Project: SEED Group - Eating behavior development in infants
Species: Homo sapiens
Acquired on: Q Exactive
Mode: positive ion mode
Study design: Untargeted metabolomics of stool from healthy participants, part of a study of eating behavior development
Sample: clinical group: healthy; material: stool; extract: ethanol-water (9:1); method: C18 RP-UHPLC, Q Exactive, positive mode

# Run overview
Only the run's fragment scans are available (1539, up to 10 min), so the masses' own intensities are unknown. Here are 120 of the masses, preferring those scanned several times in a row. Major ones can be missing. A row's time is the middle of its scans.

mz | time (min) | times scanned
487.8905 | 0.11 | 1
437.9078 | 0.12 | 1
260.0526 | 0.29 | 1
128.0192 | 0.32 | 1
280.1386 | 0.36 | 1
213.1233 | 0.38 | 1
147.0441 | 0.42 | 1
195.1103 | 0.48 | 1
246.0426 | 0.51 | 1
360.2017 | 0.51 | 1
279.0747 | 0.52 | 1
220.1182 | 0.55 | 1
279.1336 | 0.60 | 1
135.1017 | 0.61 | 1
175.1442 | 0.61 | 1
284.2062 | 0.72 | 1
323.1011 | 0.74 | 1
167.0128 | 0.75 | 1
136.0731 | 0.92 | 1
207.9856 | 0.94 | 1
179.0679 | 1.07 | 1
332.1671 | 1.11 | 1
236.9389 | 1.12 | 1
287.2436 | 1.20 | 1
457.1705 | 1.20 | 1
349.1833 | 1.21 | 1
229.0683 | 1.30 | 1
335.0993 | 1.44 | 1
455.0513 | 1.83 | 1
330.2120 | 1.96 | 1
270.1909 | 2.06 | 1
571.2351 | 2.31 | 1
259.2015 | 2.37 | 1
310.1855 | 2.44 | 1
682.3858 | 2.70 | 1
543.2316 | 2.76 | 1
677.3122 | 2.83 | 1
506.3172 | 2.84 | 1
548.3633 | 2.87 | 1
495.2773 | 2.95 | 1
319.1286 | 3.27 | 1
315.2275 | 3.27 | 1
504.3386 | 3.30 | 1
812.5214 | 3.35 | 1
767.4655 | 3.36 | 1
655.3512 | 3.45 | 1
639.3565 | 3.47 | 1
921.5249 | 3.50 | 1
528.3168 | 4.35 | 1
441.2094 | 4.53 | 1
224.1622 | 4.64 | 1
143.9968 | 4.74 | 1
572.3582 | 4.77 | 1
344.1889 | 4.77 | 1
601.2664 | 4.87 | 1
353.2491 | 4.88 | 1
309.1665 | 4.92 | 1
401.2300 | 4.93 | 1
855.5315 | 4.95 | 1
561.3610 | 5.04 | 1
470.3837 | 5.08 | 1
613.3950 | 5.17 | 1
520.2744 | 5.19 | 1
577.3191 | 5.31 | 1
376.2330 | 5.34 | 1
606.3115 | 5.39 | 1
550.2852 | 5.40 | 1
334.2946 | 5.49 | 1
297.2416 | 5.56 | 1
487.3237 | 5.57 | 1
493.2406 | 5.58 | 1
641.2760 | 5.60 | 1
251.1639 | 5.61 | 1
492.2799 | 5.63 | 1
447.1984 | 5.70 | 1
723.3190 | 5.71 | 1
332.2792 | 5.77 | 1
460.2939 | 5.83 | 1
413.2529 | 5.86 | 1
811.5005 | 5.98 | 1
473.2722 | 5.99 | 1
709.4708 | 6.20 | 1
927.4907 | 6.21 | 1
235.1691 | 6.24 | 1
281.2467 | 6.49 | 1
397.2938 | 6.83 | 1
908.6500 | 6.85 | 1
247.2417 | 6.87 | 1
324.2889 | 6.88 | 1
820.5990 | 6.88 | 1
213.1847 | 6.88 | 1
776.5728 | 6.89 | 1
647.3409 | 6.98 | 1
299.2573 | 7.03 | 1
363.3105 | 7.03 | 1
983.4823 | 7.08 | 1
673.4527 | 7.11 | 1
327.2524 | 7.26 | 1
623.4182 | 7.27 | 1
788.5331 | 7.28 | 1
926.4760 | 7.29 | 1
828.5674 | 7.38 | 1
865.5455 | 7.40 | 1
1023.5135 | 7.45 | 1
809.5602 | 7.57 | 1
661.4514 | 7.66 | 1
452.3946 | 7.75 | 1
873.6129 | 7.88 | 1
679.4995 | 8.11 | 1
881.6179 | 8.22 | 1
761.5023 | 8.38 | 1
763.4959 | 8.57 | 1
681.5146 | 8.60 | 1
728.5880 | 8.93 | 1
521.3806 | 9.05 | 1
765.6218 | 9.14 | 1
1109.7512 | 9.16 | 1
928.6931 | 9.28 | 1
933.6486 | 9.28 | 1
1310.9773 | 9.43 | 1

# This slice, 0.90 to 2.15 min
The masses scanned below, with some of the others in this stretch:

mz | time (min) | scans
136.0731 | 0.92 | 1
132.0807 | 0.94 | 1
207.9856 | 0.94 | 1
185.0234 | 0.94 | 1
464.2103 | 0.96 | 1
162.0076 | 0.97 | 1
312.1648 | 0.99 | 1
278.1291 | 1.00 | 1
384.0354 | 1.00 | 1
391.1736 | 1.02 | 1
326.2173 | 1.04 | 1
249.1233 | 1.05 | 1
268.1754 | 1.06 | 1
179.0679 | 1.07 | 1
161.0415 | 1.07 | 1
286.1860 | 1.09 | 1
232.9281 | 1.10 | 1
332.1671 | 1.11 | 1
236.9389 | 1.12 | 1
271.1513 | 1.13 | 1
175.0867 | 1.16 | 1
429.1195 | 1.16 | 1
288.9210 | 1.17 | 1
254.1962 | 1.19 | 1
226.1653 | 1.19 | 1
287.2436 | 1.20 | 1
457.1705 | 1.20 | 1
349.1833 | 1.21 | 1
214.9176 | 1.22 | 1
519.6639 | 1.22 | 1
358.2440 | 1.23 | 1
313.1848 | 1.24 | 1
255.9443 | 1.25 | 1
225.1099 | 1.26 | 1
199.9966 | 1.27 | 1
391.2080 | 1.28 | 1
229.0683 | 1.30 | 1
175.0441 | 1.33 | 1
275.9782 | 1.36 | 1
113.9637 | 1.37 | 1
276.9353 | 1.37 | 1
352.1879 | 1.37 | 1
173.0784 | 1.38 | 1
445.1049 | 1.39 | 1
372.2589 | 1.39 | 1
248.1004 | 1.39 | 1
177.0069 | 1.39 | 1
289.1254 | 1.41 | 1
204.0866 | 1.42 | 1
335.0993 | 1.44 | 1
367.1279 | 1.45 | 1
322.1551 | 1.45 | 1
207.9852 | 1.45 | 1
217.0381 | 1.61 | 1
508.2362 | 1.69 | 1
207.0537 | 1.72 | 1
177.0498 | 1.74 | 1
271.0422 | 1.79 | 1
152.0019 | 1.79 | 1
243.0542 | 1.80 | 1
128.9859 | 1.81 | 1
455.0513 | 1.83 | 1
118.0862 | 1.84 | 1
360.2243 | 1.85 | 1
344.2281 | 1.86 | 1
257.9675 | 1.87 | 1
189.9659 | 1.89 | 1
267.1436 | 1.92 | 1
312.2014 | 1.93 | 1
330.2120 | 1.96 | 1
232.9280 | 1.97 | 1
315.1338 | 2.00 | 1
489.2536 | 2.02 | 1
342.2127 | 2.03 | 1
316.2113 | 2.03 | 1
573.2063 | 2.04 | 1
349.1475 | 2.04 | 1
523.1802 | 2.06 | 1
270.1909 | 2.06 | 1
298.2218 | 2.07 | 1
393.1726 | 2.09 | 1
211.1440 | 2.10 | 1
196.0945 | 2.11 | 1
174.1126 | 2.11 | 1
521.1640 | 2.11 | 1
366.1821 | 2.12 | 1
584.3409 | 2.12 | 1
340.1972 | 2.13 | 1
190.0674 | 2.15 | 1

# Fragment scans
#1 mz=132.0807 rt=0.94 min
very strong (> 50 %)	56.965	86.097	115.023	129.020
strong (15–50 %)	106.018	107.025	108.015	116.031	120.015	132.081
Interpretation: Ion formula probably C9H10N+. This scan alone may not settle the call. Some main peaks are unassigned, so the spectrum may be mixed.

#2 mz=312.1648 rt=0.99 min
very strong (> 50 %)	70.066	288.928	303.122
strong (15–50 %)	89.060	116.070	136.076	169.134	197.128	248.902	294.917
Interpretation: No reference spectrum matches. Formula: undetermined. Fragments with one fitting formula: 169.134 C9H17N2O+, 136.076 C8H10NO+, 116.070 C5H10NO2+, 89.060 C4H9O2+, 70.066 C4H8N+.

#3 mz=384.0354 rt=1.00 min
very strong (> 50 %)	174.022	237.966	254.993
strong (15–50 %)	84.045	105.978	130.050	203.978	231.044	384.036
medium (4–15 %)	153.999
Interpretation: Ion formula probably C11H18N3O6S3+. (p = 0.69).
Chance of each structure for C11H19N3O7S3 [M+H-H2O]+:
- NC(CCC(=O)NC(CSSSCC(N)C(=O)O)C(=O)O)C(=O)O (in silico) (9%)
- NC(CSSSCC(N)C(=O)NC(CCC(=O)O)C(=O)O)C(=O)O (in silico) (8%)
- none of these (83%)
Peaks:
- 84.045 C4H6NO+
- 130.050 C5H8NO3+
- 153.999 C3H8NO2S2+
- 174.022 C6H8NO3S+
- 203.978 C6H6NO3S2+
- 231.044 C8H11N2O4S+
- 237.966 C6H8NO3S3+
- 254.993 C6H11N2O3S3+
- 384.036 C11H18N3O6S3+ precursor

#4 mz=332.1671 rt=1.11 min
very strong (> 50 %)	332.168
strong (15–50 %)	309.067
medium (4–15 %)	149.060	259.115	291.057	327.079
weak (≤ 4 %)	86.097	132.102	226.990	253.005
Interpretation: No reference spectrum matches. Formula: undetermined. Fragments with one fitting formula: 132.102 C6H14NO2+, 86.097 C5H12N+.

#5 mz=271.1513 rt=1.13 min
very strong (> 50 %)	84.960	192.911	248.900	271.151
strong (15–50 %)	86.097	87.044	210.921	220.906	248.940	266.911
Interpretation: Likely inorganic or metal-containing ion. (p = 0.80)

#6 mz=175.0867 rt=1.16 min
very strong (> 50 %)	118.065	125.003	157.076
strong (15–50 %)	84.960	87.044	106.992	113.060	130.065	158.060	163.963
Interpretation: Composition C10H11N2O+; not identified further. This scan alone may not settle the call.

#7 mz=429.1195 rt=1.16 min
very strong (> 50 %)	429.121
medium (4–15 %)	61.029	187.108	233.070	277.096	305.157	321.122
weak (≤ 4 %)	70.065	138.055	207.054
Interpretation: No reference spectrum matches. Formula: undetermined. Fragments with one fitting formula: 138.055 C7H8NO2+, 70.065 C4H8N+, 61.029 C2H5O2+.

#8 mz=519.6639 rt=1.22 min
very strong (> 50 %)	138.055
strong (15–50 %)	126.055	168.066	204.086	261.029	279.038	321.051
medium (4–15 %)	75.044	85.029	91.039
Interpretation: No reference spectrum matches. Formula: undetermined. Fragments with one fitting formula: 168.066 C8H10NO3+, 138.055 C7H8NO2+, 126.055 C6H8NO2+, 91.039 C3H7O3+, 85.029 C4H5O2+, 75.044 C3H7O2+.

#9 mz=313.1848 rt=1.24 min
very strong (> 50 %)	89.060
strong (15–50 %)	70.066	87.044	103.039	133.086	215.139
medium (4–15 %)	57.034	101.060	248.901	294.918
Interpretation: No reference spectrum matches. Formula: undetermined. Fragments with one fitting formula: 103.039 C4H7O3+, 101.060 C5H9O2+, 89.060 C4H9O2+, 87.044 C4H7O2+, 70.066 C4H8N+, 57.034 C3H5O+.

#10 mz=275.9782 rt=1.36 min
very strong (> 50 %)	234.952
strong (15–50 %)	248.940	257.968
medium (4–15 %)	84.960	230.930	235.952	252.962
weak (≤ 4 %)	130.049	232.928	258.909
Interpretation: Likely inorganic or metal-containing ion. (p = 0.80)

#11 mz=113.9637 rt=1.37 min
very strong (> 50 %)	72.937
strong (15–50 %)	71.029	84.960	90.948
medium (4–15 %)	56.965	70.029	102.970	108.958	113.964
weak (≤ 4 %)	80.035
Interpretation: Reads as iron adduct ion (FeC2H4NO+). (p = 0.97)

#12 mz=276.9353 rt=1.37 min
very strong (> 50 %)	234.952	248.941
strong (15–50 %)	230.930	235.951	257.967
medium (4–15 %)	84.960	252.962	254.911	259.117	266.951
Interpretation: Likely inorganic or metal-containing ion. (p = 0.80)

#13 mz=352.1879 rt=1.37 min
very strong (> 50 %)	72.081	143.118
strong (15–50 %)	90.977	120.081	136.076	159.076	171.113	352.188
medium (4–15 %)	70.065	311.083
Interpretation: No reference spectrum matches. Formula: undetermined. Fragments with one fitting formula: 171.113 C8H15N2O2+, 159.076 C6H11N2O3+, 143.118 C7H15N2O+, 136.076 C8H10NO+, 120.081 C8H10N+, 72.081 C4H10N+, 70.065 C4H8N+.

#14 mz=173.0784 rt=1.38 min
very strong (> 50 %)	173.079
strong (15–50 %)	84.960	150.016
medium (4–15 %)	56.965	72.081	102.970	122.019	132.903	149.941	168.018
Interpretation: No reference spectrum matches. Formula: undetermined.

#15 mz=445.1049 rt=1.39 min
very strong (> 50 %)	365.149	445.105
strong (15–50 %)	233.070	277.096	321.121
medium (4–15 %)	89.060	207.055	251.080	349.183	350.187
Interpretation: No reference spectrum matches. Formula: undetermined. Precursor loses SO3 to 365.149. Fragments with one fitting formula: 89.060 C4H9O2+.

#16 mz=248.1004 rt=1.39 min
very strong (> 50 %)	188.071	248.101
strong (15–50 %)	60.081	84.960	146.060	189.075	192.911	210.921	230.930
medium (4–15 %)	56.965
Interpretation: Ion formula probably C10H15N3NaO3+. Another ion of the same compound would help confirm this. Some main peaks are unassigned, so the spectrum may be mixed.

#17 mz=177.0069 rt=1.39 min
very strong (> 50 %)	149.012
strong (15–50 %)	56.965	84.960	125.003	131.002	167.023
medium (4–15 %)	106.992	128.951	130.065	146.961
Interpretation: Reads as calcium adduct ion (CaC4H9O5+). (p = 0.91)

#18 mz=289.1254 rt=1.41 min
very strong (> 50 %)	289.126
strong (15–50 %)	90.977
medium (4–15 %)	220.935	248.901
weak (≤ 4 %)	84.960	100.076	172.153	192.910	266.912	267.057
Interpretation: Ion formula probably C11H22NaO7+. Another ion of the same compound would help confirm this.

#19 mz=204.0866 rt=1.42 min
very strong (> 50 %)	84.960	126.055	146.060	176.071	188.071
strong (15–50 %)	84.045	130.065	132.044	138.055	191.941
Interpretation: Composition C8H14NO5+; not identified further. Some main peaks are unassigned, so the spectrum may be mixed.

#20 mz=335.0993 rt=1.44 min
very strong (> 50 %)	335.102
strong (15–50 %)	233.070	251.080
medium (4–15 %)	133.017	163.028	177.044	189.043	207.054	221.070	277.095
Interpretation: Likely metal adduct ion. (p = 0.61)

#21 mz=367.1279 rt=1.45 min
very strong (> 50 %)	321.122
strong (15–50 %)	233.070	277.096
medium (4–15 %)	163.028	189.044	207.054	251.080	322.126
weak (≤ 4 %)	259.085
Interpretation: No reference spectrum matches. Tentative formulas, best first: C12H23N4O7S+, score 0.25. Precursor loses CH2O2 to 321.122.

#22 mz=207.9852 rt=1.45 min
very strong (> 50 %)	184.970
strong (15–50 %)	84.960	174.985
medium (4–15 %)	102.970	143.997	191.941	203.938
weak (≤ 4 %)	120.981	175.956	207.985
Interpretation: Likely inorganic or metal-containing ion. (p = 0.80)

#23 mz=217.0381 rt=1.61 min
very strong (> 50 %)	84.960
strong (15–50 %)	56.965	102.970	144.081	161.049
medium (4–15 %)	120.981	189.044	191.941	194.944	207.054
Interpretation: Reads as calcium adduct ion (CaC7H13O5+). (p = 0.66)

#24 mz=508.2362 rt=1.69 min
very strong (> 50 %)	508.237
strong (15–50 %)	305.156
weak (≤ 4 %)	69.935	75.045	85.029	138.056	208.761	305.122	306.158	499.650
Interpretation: C20H39NNaO12+; most likely C20H39NO12 as [M+Na]+. No structure assigned. This scan alone may not settle the call. (p = 0.78).
Chance of each structure for C20H39NO12 [M+Na]+:
- CC(=O)NC1C(OCCOCCOCCOCCOCCOCCO)OC(CO)C(O)C1O (in silico) (17%)
- none of these (83%)
Peaks:
- 85.029 C4H5O2+
- 138.056 C7H8NO2+
- 305.156 C12H26NaO7+
- 508.237 C20H39NNaO12+ precursor

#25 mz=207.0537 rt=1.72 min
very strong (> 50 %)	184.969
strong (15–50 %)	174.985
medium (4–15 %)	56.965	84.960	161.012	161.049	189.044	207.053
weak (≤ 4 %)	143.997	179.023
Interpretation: Reads as calcium adduct ion (CaC6H15O5+). (p = 0.53)

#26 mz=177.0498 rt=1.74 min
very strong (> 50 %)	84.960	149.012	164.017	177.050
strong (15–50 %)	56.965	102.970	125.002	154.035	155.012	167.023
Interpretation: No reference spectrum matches. Formula: undetermined.

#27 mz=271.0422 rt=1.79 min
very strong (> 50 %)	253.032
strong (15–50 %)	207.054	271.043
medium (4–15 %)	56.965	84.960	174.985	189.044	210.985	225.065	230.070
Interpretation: C9H12NaO8+; most likely C9H12O8 as [M+Na]+. No structure assigned. (p = 0.86).
Peaks:
- 210.985 C6H4NaO7+ (loss of C3H8O)
- 253.032 C9H10NaO7+ (loss of H2O)
- 271.043 C9H12NaO8+ precursor

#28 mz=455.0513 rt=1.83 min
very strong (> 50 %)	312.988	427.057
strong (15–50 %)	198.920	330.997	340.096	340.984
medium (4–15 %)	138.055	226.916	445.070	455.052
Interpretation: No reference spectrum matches. Formula: undetermined. Precursor loses CO to 427.057. Fragments with one fitting formula: 138.055 C7H8NO2+.

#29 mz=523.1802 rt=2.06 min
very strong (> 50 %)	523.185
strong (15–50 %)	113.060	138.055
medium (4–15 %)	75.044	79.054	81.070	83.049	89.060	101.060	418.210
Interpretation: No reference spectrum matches. Formula: undetermined. Fragments with one fitting formula: 138.055 C7H8NO2+, 113.060 C6H9O2+, 101.060 C5H9O2+, 89.060 C4H9O2+, 83.049 C5H7O+, 81.070 C6H9+, 79.054 C6H7+, 75.044 C3H7O2+.

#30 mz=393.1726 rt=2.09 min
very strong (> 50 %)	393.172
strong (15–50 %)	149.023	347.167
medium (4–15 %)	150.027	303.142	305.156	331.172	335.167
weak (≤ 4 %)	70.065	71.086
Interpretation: Ion formula probably C15H30NaO10+. Another ion of the same compound would help confirm this. (p = 0.61).
Peaks:
- 71.086 C5H11+
- 149.023 C8H5O3+
- 303.142 C12H24NaO7+ (loss of C3H6O3)
- 331.172 C14H28NaO7+ (loss of CH2O3)
- 335.167 C13H28NaO8+ (loss of C2H2O2)
- 347.167 C14H28NaO8+ (loss of CH2O2)
- 393.172 C15H30NaO10+ precursor

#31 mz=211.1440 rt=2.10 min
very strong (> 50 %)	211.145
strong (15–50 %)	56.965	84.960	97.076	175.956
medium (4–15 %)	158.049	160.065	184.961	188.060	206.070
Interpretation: Ion formula probably C11H19N2O2+.

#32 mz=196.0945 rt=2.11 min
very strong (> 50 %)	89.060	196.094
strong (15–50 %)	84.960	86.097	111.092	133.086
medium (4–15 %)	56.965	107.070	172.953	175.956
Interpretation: Tentatively N-acetyl-l-leucine, CC(=O)NC(CC(C)C)C(=O)O or a related isomer (C8H15NO3, [M+Na]+). Another ion of the same compound would help confirm this. (p = 0.59).
Peaks:
- 86.097 C5H12N+
- 89.060 C4H9O2+
- 107.070 C4H11O3+ (loss of C4H4NNa)
- 196.094 C8H15NNaO3+ precursor

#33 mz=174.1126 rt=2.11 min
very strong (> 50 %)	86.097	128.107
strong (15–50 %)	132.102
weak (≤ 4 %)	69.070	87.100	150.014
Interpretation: Comes out with scan 32, and the two masses fit one molecule, C8H15NO3, as [M+Na]+ there and [M+H]+ here. Tentatively N-acetyl-l-leucine, CC(=O)NC(CC(C)C)C(=O)O or a related isomer (C8H15NO3, [M+H]+). (p = 0.63). Class: Carboxylic acids and derivatives.
Peaks:
- 86.097 C5H12N+ (loss of C3H4O3)
- 128.107 C7H14NO+ (loss of CH2O2)
- 132.102 C6H14NO2+ (loss of C2H2O)

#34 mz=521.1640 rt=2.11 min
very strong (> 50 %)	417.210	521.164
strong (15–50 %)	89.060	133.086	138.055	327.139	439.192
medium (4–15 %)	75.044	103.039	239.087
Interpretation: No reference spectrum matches. Formula: undetermined. Fragments with one fitting formula: 138.055 C7H8NO2+, 103.039 C4H7O3+, 89.060 C4H9O2+, 75.044 C3H7O2+.

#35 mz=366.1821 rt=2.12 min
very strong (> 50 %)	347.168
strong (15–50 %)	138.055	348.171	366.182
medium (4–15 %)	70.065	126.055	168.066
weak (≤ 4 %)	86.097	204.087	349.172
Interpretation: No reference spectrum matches. Formula: undetermined. Fragments with one fitting formula: 168.066 C8H10NO3+, 138.055 C7H8NO2+, 70.065 C4H8N+.

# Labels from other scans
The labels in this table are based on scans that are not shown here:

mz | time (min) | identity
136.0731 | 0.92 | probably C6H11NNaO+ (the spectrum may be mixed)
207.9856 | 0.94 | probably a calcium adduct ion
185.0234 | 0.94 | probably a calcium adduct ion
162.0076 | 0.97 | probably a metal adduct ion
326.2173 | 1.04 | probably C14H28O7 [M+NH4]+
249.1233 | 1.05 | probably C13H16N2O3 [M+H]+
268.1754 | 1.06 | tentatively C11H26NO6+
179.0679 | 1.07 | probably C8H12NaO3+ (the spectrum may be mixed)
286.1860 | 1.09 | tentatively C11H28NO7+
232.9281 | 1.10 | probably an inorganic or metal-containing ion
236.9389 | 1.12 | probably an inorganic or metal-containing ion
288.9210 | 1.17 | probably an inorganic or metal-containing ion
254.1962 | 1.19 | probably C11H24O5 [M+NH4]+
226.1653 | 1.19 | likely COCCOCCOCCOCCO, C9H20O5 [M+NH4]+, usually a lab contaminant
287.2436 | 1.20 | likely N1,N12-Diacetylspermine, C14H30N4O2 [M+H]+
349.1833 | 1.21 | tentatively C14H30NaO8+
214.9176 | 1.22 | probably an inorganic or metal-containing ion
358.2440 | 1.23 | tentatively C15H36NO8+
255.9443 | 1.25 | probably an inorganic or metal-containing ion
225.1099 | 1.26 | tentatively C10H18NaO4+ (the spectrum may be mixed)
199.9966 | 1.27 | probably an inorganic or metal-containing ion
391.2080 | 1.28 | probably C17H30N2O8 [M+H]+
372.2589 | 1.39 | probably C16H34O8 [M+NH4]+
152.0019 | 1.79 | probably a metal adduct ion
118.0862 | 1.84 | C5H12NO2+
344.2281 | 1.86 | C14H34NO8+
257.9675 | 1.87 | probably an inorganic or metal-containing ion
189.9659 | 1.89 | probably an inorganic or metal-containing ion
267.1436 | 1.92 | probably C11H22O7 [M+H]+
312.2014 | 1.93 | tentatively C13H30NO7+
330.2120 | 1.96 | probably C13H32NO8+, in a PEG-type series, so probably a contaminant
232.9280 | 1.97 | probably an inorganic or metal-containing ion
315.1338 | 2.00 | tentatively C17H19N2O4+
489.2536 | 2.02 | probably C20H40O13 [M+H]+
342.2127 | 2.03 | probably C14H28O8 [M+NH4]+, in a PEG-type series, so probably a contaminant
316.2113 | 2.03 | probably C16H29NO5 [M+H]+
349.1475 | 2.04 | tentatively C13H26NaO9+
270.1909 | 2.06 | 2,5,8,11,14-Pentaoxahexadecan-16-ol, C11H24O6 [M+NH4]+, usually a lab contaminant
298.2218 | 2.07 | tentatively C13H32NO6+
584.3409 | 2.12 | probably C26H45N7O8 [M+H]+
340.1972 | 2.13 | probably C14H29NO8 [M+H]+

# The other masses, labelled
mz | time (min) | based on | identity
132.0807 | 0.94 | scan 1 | tentatively C9H10N+ (the spectrum may be mixed)
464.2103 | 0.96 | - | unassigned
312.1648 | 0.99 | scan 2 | unassigned
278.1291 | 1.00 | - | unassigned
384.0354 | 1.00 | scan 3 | tentatively C11H18N3O6S3+
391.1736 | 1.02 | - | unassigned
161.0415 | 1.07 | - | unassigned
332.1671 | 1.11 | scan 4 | unassigned
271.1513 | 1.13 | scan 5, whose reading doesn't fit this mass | unassigned
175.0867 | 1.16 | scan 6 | probably C10H11N2O+
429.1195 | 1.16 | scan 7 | unassigned
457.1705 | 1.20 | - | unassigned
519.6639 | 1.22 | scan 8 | unassigned
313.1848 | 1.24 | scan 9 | unassigned
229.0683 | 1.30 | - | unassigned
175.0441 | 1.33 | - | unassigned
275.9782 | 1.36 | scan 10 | probably an inorganic or metal-containing ion
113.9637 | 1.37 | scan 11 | probably an iron adduct ion
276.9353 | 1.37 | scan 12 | probably an inorganic or metal-containing ion
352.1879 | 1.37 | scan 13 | unassigned
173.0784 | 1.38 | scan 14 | unassigned
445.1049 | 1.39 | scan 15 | unassigned
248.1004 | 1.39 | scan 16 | tentatively C10H15N3NaO3+ (the spectrum may be mixed)
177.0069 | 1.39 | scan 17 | probably a calcium adduct ion
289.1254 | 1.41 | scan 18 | tentatively C11H22NaO7+
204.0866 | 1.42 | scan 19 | probably C8H14NO5+ (the spectrum may be mixed)
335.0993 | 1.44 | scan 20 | probably a metal adduct ion
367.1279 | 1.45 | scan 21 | unassigned
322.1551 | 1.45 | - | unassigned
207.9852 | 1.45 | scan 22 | probably an inorganic or metal-containing ion
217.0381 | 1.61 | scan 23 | probably a calcium adduct ion
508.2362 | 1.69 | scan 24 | probably C20H39NO12 [M+Na]+
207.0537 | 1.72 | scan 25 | probably a calcium adduct ion
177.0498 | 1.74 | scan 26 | unassigned
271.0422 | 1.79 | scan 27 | probably C9H12O8 [M+Na]+
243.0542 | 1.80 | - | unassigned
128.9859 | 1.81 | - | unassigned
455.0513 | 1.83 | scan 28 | unassigned
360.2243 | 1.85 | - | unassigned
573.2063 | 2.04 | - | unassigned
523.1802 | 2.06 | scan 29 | unassigned
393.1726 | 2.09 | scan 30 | tentatively C15H30NaO10+
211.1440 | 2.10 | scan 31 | tentatively C11H19N2O2+
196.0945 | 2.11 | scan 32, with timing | probably [M+Na]+ of the molecule that gives 174.1126 (tentatively N-acetyl-l-leucine or an isomer)
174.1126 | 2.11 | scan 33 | tentatively N-acetyl-l-leucine or an isomer, C8H15NO3 [M+H]+
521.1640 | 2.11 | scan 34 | unassigned
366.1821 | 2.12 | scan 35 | unassigned
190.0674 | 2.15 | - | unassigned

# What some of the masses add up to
- At 2.11 min, 2 masses probably come from one molecule, tentatively N-acetyl-l-leucine or an isomer (C8H15NO3): 174.1126 [M+H]+ and 196.0945 [M+Na]+.